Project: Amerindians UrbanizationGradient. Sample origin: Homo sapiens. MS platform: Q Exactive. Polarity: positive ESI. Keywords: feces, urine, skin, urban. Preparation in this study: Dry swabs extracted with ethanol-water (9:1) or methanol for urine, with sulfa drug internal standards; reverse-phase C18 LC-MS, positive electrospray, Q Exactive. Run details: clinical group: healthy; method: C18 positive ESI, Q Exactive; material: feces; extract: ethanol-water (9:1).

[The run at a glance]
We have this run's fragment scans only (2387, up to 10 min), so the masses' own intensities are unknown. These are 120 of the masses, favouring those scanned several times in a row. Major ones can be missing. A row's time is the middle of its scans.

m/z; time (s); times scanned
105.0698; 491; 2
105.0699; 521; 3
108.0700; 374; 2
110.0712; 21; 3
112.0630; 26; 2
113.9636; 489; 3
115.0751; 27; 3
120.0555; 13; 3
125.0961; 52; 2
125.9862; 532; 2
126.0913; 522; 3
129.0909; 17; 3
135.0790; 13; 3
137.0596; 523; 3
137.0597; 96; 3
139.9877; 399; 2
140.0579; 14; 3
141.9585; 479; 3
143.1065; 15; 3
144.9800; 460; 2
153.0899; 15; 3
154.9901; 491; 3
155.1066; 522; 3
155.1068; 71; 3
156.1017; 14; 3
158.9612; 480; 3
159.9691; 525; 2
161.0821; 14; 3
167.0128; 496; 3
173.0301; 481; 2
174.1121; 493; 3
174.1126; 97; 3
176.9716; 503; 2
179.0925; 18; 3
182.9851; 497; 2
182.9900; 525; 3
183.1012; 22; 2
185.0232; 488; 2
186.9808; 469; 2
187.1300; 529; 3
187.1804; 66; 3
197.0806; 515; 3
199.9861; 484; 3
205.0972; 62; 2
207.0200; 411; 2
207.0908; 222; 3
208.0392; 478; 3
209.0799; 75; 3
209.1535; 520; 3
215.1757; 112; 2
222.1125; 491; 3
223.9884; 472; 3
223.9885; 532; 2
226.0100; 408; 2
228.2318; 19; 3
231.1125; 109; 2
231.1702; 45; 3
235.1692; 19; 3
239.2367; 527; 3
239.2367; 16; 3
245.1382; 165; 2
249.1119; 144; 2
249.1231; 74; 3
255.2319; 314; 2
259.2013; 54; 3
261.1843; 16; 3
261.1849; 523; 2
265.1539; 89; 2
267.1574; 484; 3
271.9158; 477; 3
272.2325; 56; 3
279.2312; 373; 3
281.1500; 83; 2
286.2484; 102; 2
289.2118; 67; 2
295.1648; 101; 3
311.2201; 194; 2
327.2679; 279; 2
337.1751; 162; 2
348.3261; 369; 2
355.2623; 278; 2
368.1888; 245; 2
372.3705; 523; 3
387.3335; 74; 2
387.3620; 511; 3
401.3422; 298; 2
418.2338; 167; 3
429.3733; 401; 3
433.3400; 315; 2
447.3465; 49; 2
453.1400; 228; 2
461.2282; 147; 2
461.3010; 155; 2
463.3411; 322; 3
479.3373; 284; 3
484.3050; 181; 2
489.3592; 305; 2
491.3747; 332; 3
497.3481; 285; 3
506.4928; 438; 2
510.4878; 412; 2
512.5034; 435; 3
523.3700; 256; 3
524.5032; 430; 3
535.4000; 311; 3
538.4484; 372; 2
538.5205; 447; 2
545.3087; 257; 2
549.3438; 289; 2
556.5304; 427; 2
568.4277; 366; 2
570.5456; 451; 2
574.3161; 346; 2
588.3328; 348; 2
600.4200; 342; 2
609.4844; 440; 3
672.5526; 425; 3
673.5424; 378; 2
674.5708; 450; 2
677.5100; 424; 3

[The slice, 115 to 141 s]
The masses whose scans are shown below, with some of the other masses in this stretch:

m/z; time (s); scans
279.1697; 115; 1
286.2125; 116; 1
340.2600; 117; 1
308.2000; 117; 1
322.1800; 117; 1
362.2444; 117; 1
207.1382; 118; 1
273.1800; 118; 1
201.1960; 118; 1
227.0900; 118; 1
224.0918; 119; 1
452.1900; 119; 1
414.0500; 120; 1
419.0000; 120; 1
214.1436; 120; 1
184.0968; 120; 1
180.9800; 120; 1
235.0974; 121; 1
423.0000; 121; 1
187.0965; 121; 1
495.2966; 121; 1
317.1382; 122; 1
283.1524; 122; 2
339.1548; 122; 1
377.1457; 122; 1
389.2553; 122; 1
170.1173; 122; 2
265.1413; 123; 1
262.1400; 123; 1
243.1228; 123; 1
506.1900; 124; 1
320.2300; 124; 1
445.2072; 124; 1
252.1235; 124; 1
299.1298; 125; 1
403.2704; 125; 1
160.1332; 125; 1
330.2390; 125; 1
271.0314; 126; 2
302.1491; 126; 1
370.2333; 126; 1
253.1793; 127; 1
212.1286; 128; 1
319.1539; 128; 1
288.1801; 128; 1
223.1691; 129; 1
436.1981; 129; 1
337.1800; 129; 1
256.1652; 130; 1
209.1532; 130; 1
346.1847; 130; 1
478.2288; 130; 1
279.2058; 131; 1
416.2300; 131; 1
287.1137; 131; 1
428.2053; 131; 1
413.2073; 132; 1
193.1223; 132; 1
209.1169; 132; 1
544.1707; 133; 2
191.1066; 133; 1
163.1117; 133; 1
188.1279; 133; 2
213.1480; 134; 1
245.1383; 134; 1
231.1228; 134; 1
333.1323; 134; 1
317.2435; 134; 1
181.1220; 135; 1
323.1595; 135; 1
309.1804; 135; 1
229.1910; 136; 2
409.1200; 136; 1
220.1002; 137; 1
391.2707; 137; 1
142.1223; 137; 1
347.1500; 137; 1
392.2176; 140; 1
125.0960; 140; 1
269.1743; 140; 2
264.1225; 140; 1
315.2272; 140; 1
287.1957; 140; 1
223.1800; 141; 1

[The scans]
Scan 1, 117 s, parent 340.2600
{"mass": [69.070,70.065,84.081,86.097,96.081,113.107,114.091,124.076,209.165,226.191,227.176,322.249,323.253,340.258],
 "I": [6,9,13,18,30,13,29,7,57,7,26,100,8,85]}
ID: Likely O=C1CCCCCNC(=O)CCCCCNC(=O)CCCCCN1 (C18H33N3O3, [M+H]+). Confidence 0.72. Class: Lactams.
Possible structures for C18H33N3O3 [M+H]+ (probability): O=C1CCCCCNC(=O)CCCCCNC(=O)CCCCCN1, p=0.72; not listed, p=0.28
Assigned peaks: 340.258 C18H34N3O3+ (precursor); 322.249 C18H32N3O2+ (loss of H2O); 227.176 C12H23N2O2+; 226.191 C12H24N3O+; 209.165 C12H21N2O+; 124.076 C7H10NO+; 114.091 C6H12NO+; 113.107 C6H13N2+; 96.081 C6H10N+; 86.097 C5H12N+; 84.081 C5H10N+; 70.065 C4H8N+; 69.070 C5H9+

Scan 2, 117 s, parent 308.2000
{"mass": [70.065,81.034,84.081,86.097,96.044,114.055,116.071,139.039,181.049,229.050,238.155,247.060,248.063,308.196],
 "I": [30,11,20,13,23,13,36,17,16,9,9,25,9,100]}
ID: Low-mass fragments fit 116.071 C5H10NO2+, 86.097 C5H12N+, 84.081 C5H10N+, 70.065 C4H8N+.

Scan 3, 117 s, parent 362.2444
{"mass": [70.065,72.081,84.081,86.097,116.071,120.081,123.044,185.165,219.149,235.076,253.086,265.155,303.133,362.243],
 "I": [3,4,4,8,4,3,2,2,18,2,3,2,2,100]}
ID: Comes out with scan 1, and together they fit one molecule, C18H33N3O3, as [M+H]+ there and [M+Na]+ here. From this scan alone: Low-mass fragments fit 120.081 C8H10N+, 116.071 C5H10NO2+, 86.097 C5H12N+, 84.081 C5H10N+, 72.081 C4H10N+, 70.065 C4H8N+. Tentative formulas, best first: C20H32N3O3+, score 0.12.

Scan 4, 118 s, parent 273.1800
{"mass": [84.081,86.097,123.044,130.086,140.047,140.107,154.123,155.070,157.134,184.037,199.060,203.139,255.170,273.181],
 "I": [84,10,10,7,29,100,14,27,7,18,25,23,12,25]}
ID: C13H25N2O4+; most likely C13H24N2O4 as [M+H]+. No structure assigned. Confidence 0.93.
Possible structures for C13H24N2O4 [M+H]+ (probability): CCCC(=O)NC(CCCCNC(=O)CC)C(=O)O (in silico), p=0.14; CCCC(=O)NCCCCC(NC(=O)CC)C(=O)O (in silico), p=0.06; not listed, p=0.80
Assigned peaks: 273.181 C13H25N2O4+ (precursor); 255.170 C13H23N2O3+ (loss of H2O); 203.139 C9H19N2O3+ (loss of C4H6O); 157.134 C8H17N2O+; 155.070 C8H11O3+; 154.123 C9H16NO+; 140.107 C8H14NO+; 140.047 C7H8O3+•; 130.086 C6H12NO2+; 123.044 C7H7O2+; 86.097 C5H12N+; 84.081 C5H10N+

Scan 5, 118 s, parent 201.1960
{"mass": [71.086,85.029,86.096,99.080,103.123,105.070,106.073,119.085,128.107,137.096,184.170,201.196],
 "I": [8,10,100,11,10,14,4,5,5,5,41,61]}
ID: Level 2: C11H24N2O | [M+H]+ | CCCCCC(=O)NCCCCCN Isomers are not excluded.
Assigned peaks: 201.196 C11H25N2O+ (precursor); 184.170 C11H22NO+ (loss of NH3); 128.107 C7H14NO+ (piece *CNC(=O)CCCCC); 103.123 C5H15N2+ (piece *NCCCCCN); 99.080 C6H11O+ (piece *C(=O)CCCCC); 86.096 C5H12N+ (piece *CCCCCN); 71.086 C5H11+ (piece *CCCCC)

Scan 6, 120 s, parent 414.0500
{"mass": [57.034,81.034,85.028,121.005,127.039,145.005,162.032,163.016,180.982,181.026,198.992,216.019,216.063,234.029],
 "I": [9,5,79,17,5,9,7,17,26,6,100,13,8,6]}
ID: C12H19Cl3O8, [M+NH4]+: Sucralose or an isomer (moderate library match). OCC1OC(OC2(CCl)OC(CCl)C(O)C2O)C(O)C(O)C1Cl.
Assigned peaks: 234.029 C6H14Cl2NO4+; 216.063 C6H15ClNO5+; 216.019 C6H12Cl2NO3+; 198.992 C6H9Cl2O3+; 181.026 C6H10ClO4+; 180.982 C6H7Cl2O2+; 163.016 C6H8ClO3+; 145.005 C6H6ClO2+; 127.039 C6H7O3+; 121.005 C4H6ClO2+; 85.028 C4H5O2+

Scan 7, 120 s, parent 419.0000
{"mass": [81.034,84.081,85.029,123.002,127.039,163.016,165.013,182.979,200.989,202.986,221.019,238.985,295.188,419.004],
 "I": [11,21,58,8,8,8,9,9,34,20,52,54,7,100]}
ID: Low-mass fragments fit 85.029 C4H5O2+, 84.081 C5H10N+.

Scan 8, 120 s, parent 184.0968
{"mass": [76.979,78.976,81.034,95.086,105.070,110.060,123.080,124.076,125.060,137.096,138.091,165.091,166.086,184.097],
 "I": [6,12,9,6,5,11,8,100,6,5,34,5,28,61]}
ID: C9H14NO3+; most likely C9H13NO3 as [M+H]+. No structure assigned. Confidence 0.86.
Possible structures for C9H13NO3 [M+H]+ (probability): CC1(C)OC(=O)C2C(=O)NCCC21, p=0.07; O=C(O)CC12CCCN1C(=O)CC2 (in silico), p=0.04; not listed, p=0.89
Assigned peaks: 184.097 C9H14NO3+ (precursor); 166.086 C9H12NO2+ (loss of H2O); 138.091 C8H12NO+ (loss of CH2O2); 125.060 C7H9O2+ (loss of C2H5NO); 124.076 C7H10NO+ (loss of C2H4O2); 123.080 C8H11O+ (loss of CH3NO2); 110.060 C6H8NO+ (loss of C3H6O2); 105.070 C8H9+ (loss of CH5NO3); 95.086 C7H11+ (loss of C2H3NO3); 81.034 C5H5O+

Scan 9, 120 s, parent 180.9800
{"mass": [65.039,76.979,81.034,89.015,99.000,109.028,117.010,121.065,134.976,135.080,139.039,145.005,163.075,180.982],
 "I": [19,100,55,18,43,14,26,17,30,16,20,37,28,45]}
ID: Unassigned.

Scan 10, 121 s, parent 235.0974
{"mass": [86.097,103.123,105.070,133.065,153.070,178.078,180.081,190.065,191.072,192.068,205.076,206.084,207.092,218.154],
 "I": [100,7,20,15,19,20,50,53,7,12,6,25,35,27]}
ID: C14H11N4+; most likely C14H10N4 as [M+H]+. No structure assigned.

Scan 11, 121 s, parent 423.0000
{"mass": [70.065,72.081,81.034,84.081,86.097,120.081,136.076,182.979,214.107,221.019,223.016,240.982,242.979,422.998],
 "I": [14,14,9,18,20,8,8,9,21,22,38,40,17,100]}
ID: Low-mass fragments fit 120.081 C8H10N+, 86.097 C5H12N+, 84.081 C5H10N+, 72.081 C4H10N+, 70.065 C4H8N+.

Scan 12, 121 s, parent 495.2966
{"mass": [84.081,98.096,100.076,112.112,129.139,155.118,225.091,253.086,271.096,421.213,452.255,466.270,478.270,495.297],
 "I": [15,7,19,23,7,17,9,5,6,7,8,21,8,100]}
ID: C28H39N4O4+; most likely C28H38N4O4 as [M+H]+. No structure assigned. Confidence 0.99.
Possible structures for C28H38N4O4 [M+H]+ (probability): O=C1CC2NCCCNCCCCN(CCCN1)C(=O)CCc1ccc(O)c(c1)Oc1ccc2cc1 (in silico), p=0.18; not listed, p=0.82
Assigned peaks: 495.297 C28H39N4O4+ (precursor); 478.270 C28H36N3O4+ (loss of NH3); 466.270 C27H36N3O4+ (loss of CH3N); 452.255 C26H34N3O4+ (loss of C2H5N); 421.213 C25H29N2O4+ (loss of C3H10N2); 253.086 C16H13O3+; 225.091 C15H13O2+; 155.118 C8H15N2O+; 129.139 C7H17N2+; 112.112 C7H14N+; 100.076 C5H10NO+; 98.096 C6H12N+; 84.081 C5H10N+

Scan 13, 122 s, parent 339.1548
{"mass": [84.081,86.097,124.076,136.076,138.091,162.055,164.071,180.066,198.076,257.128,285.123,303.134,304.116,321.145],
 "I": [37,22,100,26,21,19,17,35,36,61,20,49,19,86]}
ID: Best ion formula, uncertain: C14H24N2NaO6+. Another ion of the same compound would help confirm this. Confidence 0.51.
Assigned peaks: 198.076 C9H12NO4+; 180.066 C9H10NO3+; 164.071 C9H10NO2+; 162.055 C9H8NO2+; 138.091 C8H12NO+; 136.076 C8H10NO+; 124.076 C7H10NO+; 86.097 C5H12N+; 84.081 C5H10N+

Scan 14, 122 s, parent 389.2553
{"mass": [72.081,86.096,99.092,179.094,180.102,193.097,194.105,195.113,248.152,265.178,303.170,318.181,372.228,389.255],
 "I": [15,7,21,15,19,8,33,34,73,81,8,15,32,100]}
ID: Precursor loses NH3 to 372.228. Tentative formulas, best first: C21H33N4O3+, score 0.78. Top candidate: [M+H]+ of C21H32N4O3. Assuming C21H33N4O3+: peaks explained: 372.228 C21H30N3O3+, 318.181 C17H24N3O3+, 303.170 C17H23N2O3+, 195.113 C10H15N2O2+, 193.097 C10H13N2O2+, 180.102 C10H14NO2+, 99.092 C5H11N2+, 86.096 C5H12N+, 72.081 C4H10N+.

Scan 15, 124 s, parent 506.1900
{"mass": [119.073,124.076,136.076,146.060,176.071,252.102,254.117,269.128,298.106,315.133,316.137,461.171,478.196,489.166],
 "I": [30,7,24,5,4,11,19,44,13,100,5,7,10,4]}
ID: C27H28N3O7+; most likely C27H27N3O7 as [M+H]+. No structure assigned. Confidence 0.98.
Possible structures for C27H27N3O7 [M+H]+ (probability): NC1Cc2ccc(O)c(c2)Oc2ccc(cc2)CC(C(=O)O)NC(=O)C(Cc2ccc(O)cc2)NC1=O (in silico), p=0.14; NC1Cc2ccc(cc2)Oc2cc(ccc2O)CC(C(=O)O)N=C(O)C(Cc2ccc(O)cc2)N=C1O (in silico), p=0.03; not listed, p=0.83
Assigned peaks: 489.166 C27H25N2O7+ (loss of NH3); 478.196 C26H28N3O6+ (loss of CO); 461.171 C26H25N2O6+ (loss of CH3NO); 315.133 C17H19N2O4+; 298.106 C17H16NO4+; 269.128 C16H17N2O2+; 254.117 C16H16NO2+; 252.102 C16H14NO2+; 176.071 C10H10NO2+; 146.060 C9H8NO+; 136.076 C8H10NO+; 124.076 C7H10NO+; 119.073 C8H9N+•

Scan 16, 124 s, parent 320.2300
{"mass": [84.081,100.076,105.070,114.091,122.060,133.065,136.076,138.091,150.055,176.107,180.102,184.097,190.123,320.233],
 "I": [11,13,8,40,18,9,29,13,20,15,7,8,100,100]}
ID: Low-mass fragments fit 105.070 C8H9+, 84.081 C5H10N+.

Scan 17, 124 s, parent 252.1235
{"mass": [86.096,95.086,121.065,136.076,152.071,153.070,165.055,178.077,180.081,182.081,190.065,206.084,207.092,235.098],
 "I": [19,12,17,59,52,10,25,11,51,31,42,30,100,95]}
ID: Comes out with scan 10, and the two masses fit one molecule, C14H10N4, as [M+H]+ there and [M+NH4]+ here. Without that clue: Best ion formula, uncertain: C13H18NO4+. Confidence 0.66.
Assigned peaks: 235.098 C13H15O4+ (loss of NH3); 182.081 C9H12NO3+ (loss of C4H6O); 180.081 C13H10N+; 165.055 C9H9O3+ (loss of C4H9NO); 153.070 C12H9+; 152.071 C8H10NO2+; 136.076 C8H10NO+; 121.065 C8H9O+; 95.086 C7H11+; 86.096 C5H12N+

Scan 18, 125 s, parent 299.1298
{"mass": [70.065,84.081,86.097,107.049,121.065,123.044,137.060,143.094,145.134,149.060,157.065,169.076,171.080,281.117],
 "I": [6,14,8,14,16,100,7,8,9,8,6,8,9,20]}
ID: Low-mass fragments fit 86.097 C5H12N+, 84.081 C5H10N+, 70.065 C4H8N+.

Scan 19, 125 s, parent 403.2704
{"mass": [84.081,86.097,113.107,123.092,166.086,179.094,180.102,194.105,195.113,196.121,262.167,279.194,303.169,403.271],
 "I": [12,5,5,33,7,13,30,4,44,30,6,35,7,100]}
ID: Tentative formulas, best first: C22H35N4O3+, score 0.86. Top candidate: [M+H]+ of C22H34N4O3. Assuming C22H35N4O3+: peaks explained: 303.169 C17H23N2O3+, 195.113 C10H15N2O2+, 180.102 C10H14NO2+, 166.086 C9H12NO2+, 123.092 C7H11N2+, 113.107 C6H13N2+, 86.097 C5H12N+, 84.081 C5H10N+.

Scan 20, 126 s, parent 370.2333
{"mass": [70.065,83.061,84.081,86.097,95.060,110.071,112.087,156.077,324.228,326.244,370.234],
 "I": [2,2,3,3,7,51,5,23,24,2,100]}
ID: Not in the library, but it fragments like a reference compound (CCCCCCCCCCCC(=O)NC(Cc1c[nH]cn1)C(=O)O) offset by +31.9898 = +O2. That gives C18H31N3O5 ([M+H]+). Most simply two more oxygens, position undetermined. Treat the relationship as a lead only.
Assigned peaks: 370.234 C18H32N3O5+ (precursor); 324.228 C17H30N3O3+ (loss of CH2O2); 156.077 C6H10N3O2+; 112.087 C5H10N3+; 110.071 C5H8N3+; 95.060 C5H7N2+; 83.061 C4H7N2+

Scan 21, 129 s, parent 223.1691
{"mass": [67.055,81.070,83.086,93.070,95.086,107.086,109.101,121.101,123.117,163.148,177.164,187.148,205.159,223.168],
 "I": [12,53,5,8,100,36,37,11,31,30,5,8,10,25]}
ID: Composition C14H23O2+; not identified further. Confidence 1.00.
Assigned peaks: 223.168 C14H23O2+ (precursor); 205.159 C14H21O+ (loss of H2O); 187.148 C14H19+ (loss of 2 H2O); 177.164 C13H21+ (loss of CH2O2); 163.148 C12H19+ (loss of C2H4O2); 123.117 C9H15+; 109.101 C8H13+; 107.086 C8H11+; 95.086 C7H11+; 93.070 C7H9+; 83.086 C6H11+; 81.070 C6H9+; 67.055 C5H7+

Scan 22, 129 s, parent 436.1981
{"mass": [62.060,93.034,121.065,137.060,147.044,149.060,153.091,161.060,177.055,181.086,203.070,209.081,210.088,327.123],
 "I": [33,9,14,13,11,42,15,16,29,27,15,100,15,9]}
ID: Best ion formula, uncertain: C22H30NO8+. A better scan would help confirm this. Confidence 0.67.
Assigned peaks: 327.123 C19H19O5+; 210.088 C11H14O4+•; 209.081 C11H13O4+; 203.070 C12H11O3+; 181.086 C10H13O3+; 177.055 C10H9O3+; 161.060 C10H9O2+; 153.091 C9H13O2+; 149.060 C9H9O2+; 147.044 C9H7O2+; 137.060 C8H9O2+; 121.065 C8H9O+; 93.034 C6H5O+

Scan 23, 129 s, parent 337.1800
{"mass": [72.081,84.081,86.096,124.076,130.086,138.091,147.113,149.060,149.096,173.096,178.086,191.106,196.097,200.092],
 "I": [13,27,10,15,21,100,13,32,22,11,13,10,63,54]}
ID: Low-mass fragments fit 147.113 C6H15N2O2+, 86.096 C5H12N+, 84.081 C5H10N+, 72.081 C4H10N+.

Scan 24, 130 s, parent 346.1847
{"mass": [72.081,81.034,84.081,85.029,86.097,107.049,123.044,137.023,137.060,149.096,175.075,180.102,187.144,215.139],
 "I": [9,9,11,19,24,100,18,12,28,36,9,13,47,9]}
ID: Composition C16H28NO7+; not identified further. Confidence 1.00.
Assigned peaks: 180.102 C10H14NO2+; 175.075 C11H11O2+; 149.096 C10H13O+; 137.060 C8H9O2+; 137.023 C7H5O3+; 123.044 C7H7O2+; 107.049 C7H7O+; 85.029 C4H5O2+; 81.034 C5H5O+

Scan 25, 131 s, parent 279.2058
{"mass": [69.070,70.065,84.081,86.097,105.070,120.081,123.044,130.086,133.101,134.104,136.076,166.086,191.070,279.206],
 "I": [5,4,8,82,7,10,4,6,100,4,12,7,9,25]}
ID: Best ion formula, uncertain: C16H27N2O2+. Confidence 0.76.
Assigned peaks: 279.206 C16H27N2O2+ (precursor); 166.086 C9H12NO2+; 136.076 C8H10NO+; 133.101 C10H13+; 130.086 C6H12NO2+; 120.081 C8H10N+; 105.070 C8H9+; 86.097 C5H12N+; 84.081 C5H10N+; 70.065 C4H8N+; 69.070 C5H9+

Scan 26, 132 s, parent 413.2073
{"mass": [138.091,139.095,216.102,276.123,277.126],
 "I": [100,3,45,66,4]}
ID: Tentative formulas, best first: C23H29N2O5+, score 0.56. Top candidate: [M+H]+ of C23H28N2O5. Assuming C23H29N2O5+: peaks explained: 276.123 C15H18NO4+, 216.102 C13H14NO2+, 138.091 C8H12NO+.

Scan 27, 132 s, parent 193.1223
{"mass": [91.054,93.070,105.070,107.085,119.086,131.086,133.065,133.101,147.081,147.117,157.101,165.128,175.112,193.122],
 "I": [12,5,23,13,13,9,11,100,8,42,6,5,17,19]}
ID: Composition C12H17O2+; not identified further. Confidence 1.00.
Assigned peaks: 193.122 C12H17O2+ (precursor); 175.112 C12H15O+ (loss of H2O); 165.128 C11H17O+ (loss of CO); 157.101 C12H13+ (loss of 2 H2O); 147.117 C11H15+ (loss of CH2O2); 147.081 C10H11O+ (loss of C2H6O); 133.101 C10H13+ (loss of C2H4O2); 133.065 C9H9O+ (loss of C3H8O); 131.086 C10H11+ (loss of C2H6O2); 119.086 C9H11+ (loss of C3H6O2); 107.085 C8H11+ (loss of C4H6O2); 105.070 C8H9+ (loss of C4H8O2); 93.070 C7H9+; 91.054 C7H7+

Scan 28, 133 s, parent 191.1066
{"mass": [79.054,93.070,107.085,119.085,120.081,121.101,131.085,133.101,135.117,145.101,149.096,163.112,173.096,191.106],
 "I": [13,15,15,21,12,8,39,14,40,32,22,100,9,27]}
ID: The ion is best explained as C12H15O2+.
Assigned peaks: 191.106 C12H15O2+ (precursor); 173.096 C12H13O+ (loss of H2O); 163.112 C11H15O+ (loss of CO); 149.096 C10H13O+ (loss of C2H2O); 145.101 C11H13+ (loss of CH2O2); 135.117 C10H15+ (loss of C2O2); 133.101 C10H13+ (loss of C2H2O2); 131.085 C10H11+ (loss of C2H4O2); 119.085 C9H11+ (loss of C3H4O2); 107.085 C8H11+ (loss of C4H4O2); 93.070 C7H9+ (loss of C5H6O2); 79.054 C6H7+

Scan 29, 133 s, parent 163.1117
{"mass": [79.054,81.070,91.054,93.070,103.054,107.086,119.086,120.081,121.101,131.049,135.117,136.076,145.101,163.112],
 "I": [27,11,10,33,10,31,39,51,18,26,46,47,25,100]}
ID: Precursor loses H2O to 145.101, CO to 135.117. Low-mass fragments fit 145.101 C11H13+, 135.117 C10H15+, 120.081 C8H10N+, 119.086 C9H11+, 107.086 C8H11+, 103.054 C8H7+, 93.070 C7H9+, 91.054 C7H7+, 81.070 C6H9+, 79.054 C6H7+.

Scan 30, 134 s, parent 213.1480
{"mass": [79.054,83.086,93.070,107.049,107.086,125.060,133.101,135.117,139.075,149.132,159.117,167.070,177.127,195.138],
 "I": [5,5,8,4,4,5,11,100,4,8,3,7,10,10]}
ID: C12H21O3+; most likely C12H20O3 as [M+H]+. No structure assigned. Confidence 0.95.
Possible structures for C12H20O3 [M+H]+ (probability): cucurbic acid, CCC=CCC1C(O)CCC1CC(=O)O, p=0.49; CCC=CCC1CCC(O)C1CC(=O)O, p=0.04; CCCCCC12OC(=O)CC1CCC2O, p=0.03; not listed, p=0.44
Assigned peaks: 195.138 C12H19O2+ (loss of H2O); 177.127 C12H17O+ (loss of 2 H2O); 149.132 C11H17+ (loss of CH2O2 + H2O); 135.117 C10H15+ (loss of C2H6O3); 133.101 C10H13+; 125.060 C7H9O2+ (loss of C5H12O); 107.086 C8H11+; 93.070 C7H9+; 83.086 C6H11+; 79.054 C6H7+

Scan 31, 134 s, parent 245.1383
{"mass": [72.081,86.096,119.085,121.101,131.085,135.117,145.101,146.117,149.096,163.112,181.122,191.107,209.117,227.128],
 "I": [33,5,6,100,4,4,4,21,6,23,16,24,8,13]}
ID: C12H21O5+; most likely C12H20O5 as [M+H]+. No structure assigned. Confidence 0.98.
Assigned peaks: 227.128 C12H19O4+ (loss of H2O); 209.117 C12H17O3+ (loss of 2 H2O); 191.107 C12H15O2+ (loss of 3 H2O); 181.122 C11H17O2+ (loss of CH2O2 + H2O); 163.112 C11H15O+; 149.096 C10H13O+; 145.101 C11H13+; 135.117 C10H15+; 119.085 C9H11+

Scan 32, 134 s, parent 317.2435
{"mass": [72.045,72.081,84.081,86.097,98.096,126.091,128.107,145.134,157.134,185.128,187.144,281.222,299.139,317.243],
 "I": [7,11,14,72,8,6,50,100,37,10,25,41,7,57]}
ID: Best ion formula, uncertain: C16H33N2O4+. Confidence 0.53.
Assigned peaks: 317.243 C16H33N2O4+ (precursor); 281.222 C16H29N2O2+ (loss of 2 H2O); 187.144 C9H19N2O2+; 185.128 C9H17N2O2+; 157.134 C8H17N2O+; 145.134 C7H17N2O+; 128.107 C7H14NO+; 126.091 C7H12NO+; 98.096 C6H12N+; 86.097 C5H12N+; 84.081 C5H10N+; 72.081 C4H10N+; 72.045 C3H6NO+

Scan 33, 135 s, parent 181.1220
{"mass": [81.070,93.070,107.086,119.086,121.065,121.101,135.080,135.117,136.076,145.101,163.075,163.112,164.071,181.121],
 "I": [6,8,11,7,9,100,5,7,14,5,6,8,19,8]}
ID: Composition C11H17O2+; not identified further. Confidence 1.00.
Assigned peaks: 181.121 C11H17O2+ (precursor); 163.112 C11H15O+ (loss of H2O); 145.101 C11H13+ (loss of 2 H2O); 135.117 C10H15+ (loss of CH2O2); 135.080 C9H11O+ (loss of C2H6O); 121.065 C8H9O+ (loss of C3H8O); 119.086 C9H11+ (loss of C2H6O2); 107.086 C8H11+ (loss of C3H6O2); 93.070 C7H9+ (loss of C4H8O2); 81.070 C6H9+

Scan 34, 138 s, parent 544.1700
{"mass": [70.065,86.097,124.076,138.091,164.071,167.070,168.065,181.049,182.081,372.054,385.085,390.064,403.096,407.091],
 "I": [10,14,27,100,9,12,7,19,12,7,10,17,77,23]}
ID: Low-mass fragments fit 86.097 C5H12N+, 70.065 C4H8N+.

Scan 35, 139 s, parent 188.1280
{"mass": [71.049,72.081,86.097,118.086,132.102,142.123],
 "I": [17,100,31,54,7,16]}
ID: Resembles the [M+H]+ spectrum of a known compound (CCCC(NC(=O)CC)C(=O)O, m/z 174.1125); the precursor differs by +CH2. Formula C9H17NO3, [M+H]+. Most simply one more CH2 (methylated form or homolog), position undetermined. The scaffold is a hypothesis.
Assigned peaks: 142.123 C8H16NO+ (loss of CH2O2); 132.102 C6H14NO2+ (loss of C3H4O); 118.086 C5H12NO2+ (loss of C4H6O); 86.097 C5H12N+; 72.081 C4H10N+; 71.049 C4H7O+

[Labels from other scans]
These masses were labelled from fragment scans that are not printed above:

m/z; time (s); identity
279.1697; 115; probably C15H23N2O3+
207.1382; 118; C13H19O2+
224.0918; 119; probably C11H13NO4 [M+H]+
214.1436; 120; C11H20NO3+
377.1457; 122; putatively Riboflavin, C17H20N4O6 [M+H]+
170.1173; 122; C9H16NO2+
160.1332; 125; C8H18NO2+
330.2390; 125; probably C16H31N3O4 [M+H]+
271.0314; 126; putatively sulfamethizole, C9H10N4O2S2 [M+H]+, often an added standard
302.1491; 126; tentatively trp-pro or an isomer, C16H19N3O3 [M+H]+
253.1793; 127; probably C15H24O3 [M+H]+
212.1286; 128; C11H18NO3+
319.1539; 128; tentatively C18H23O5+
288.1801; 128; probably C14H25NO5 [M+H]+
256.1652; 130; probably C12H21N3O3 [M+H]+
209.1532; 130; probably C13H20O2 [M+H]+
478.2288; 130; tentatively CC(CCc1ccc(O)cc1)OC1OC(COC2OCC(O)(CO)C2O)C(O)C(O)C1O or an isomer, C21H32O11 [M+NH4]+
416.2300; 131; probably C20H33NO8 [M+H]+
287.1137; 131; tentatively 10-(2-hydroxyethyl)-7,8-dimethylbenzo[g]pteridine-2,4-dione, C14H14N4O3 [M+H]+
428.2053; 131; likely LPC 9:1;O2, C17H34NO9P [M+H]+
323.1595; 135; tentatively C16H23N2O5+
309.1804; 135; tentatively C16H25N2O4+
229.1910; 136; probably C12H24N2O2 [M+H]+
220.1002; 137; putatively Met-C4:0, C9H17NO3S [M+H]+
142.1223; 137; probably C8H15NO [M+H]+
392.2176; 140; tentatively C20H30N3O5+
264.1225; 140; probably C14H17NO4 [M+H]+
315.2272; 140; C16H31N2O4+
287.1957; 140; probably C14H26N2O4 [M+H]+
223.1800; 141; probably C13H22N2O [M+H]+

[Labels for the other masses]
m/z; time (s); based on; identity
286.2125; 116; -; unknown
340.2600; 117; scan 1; likely O=C1CCCCCNC(=O)CCCCCNC(=O)CCCCCN1, C18H33N3O3 [M+H]+, usually a lab contaminant
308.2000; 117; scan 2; unknown
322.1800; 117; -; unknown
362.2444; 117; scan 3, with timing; probably [M+Na]+ of the molecule that gives 340.2600 (likely O=C1CCCCCNC(=O)CCCCCNC(=O)CCCCCN1), usually a lab contaminant
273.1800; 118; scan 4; probably C13H24N2O4 [M+H]+
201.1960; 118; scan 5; putatively CCCCCC(=O)NCCCCCN, C11H24N2O [M+H]+
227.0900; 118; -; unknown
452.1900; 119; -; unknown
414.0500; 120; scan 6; tentatively Sucralose or an isomer, C12H19Cl3O8 [M+NH4]+
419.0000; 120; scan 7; unknown
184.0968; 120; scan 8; probably C9H13NO3 [M+H]+
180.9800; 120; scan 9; unknown
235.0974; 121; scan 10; probably C14H10N4 [M+H]+
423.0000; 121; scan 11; unknown
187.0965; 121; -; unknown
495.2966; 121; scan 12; probably C28H38N4O4 [M+H]+
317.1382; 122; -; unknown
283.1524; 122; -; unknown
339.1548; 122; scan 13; tentatively C14H24N2NaO6+
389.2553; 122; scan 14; unknown
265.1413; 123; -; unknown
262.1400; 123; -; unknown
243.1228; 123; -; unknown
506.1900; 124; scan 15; probably C27H27N3O7 [M+H]+
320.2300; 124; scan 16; unknown
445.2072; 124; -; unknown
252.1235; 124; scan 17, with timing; tentatively C13H18NO4+, though it may just be [M+NH4]+ of the molecule that gives 235.0974 (C14H10N4)
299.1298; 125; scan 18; unknown
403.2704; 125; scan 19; unknown
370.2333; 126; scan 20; probably C18H31N3O5 [M+H]+
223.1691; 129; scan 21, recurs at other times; C14H23O2+ (perhaps background, or a peak's tail)
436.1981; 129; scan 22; tentatively C22H30NO8+
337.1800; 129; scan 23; unknown
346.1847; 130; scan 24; C16H28NO7+
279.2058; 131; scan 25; tentatively C16H27N2O2+
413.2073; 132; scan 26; unknown
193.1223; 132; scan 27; C12H17O2+
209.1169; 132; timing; probably [M+H-2H2O]+ of the molecule that gives 245.1383 (C12H20O5)
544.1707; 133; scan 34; unknown
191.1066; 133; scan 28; C12H15O2+
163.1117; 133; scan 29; unknown
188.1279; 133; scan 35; probably C9H17NO3 [M+H]+
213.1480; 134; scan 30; probably C12H20O3 [M+H]+
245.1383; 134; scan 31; probably C12H20O5 [M+H]+
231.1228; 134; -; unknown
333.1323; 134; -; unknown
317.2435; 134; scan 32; tentatively C16H33N2O4+
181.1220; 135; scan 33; C11H17O2+
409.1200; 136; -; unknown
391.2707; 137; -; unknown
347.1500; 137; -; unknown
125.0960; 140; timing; probably [M+H-NH3]+ of the molecule that gives 142.1223 (C8H15NO)
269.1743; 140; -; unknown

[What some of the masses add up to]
- At 117 s, 2 masses probably come from one molecule, likely O=C1CCCCCNC(=O)CCCCCNC(=O)CCCCCN1 (C18H33N3O3), usually a lab contaminant: 340.2600 [M+H]+ and 362.2444 [M+Na]+.
- At 134 s, 2 masses probably come from one molecule, C12H20O5: 245.1383 [M+H]+ and 209.1169 [M+H-2H2O]+.
- At 137 s, 2 masses probably come from one molecule, C8H15NO: 142.1223 [M+H]+ and 125.0960 [M+H-NH3]+.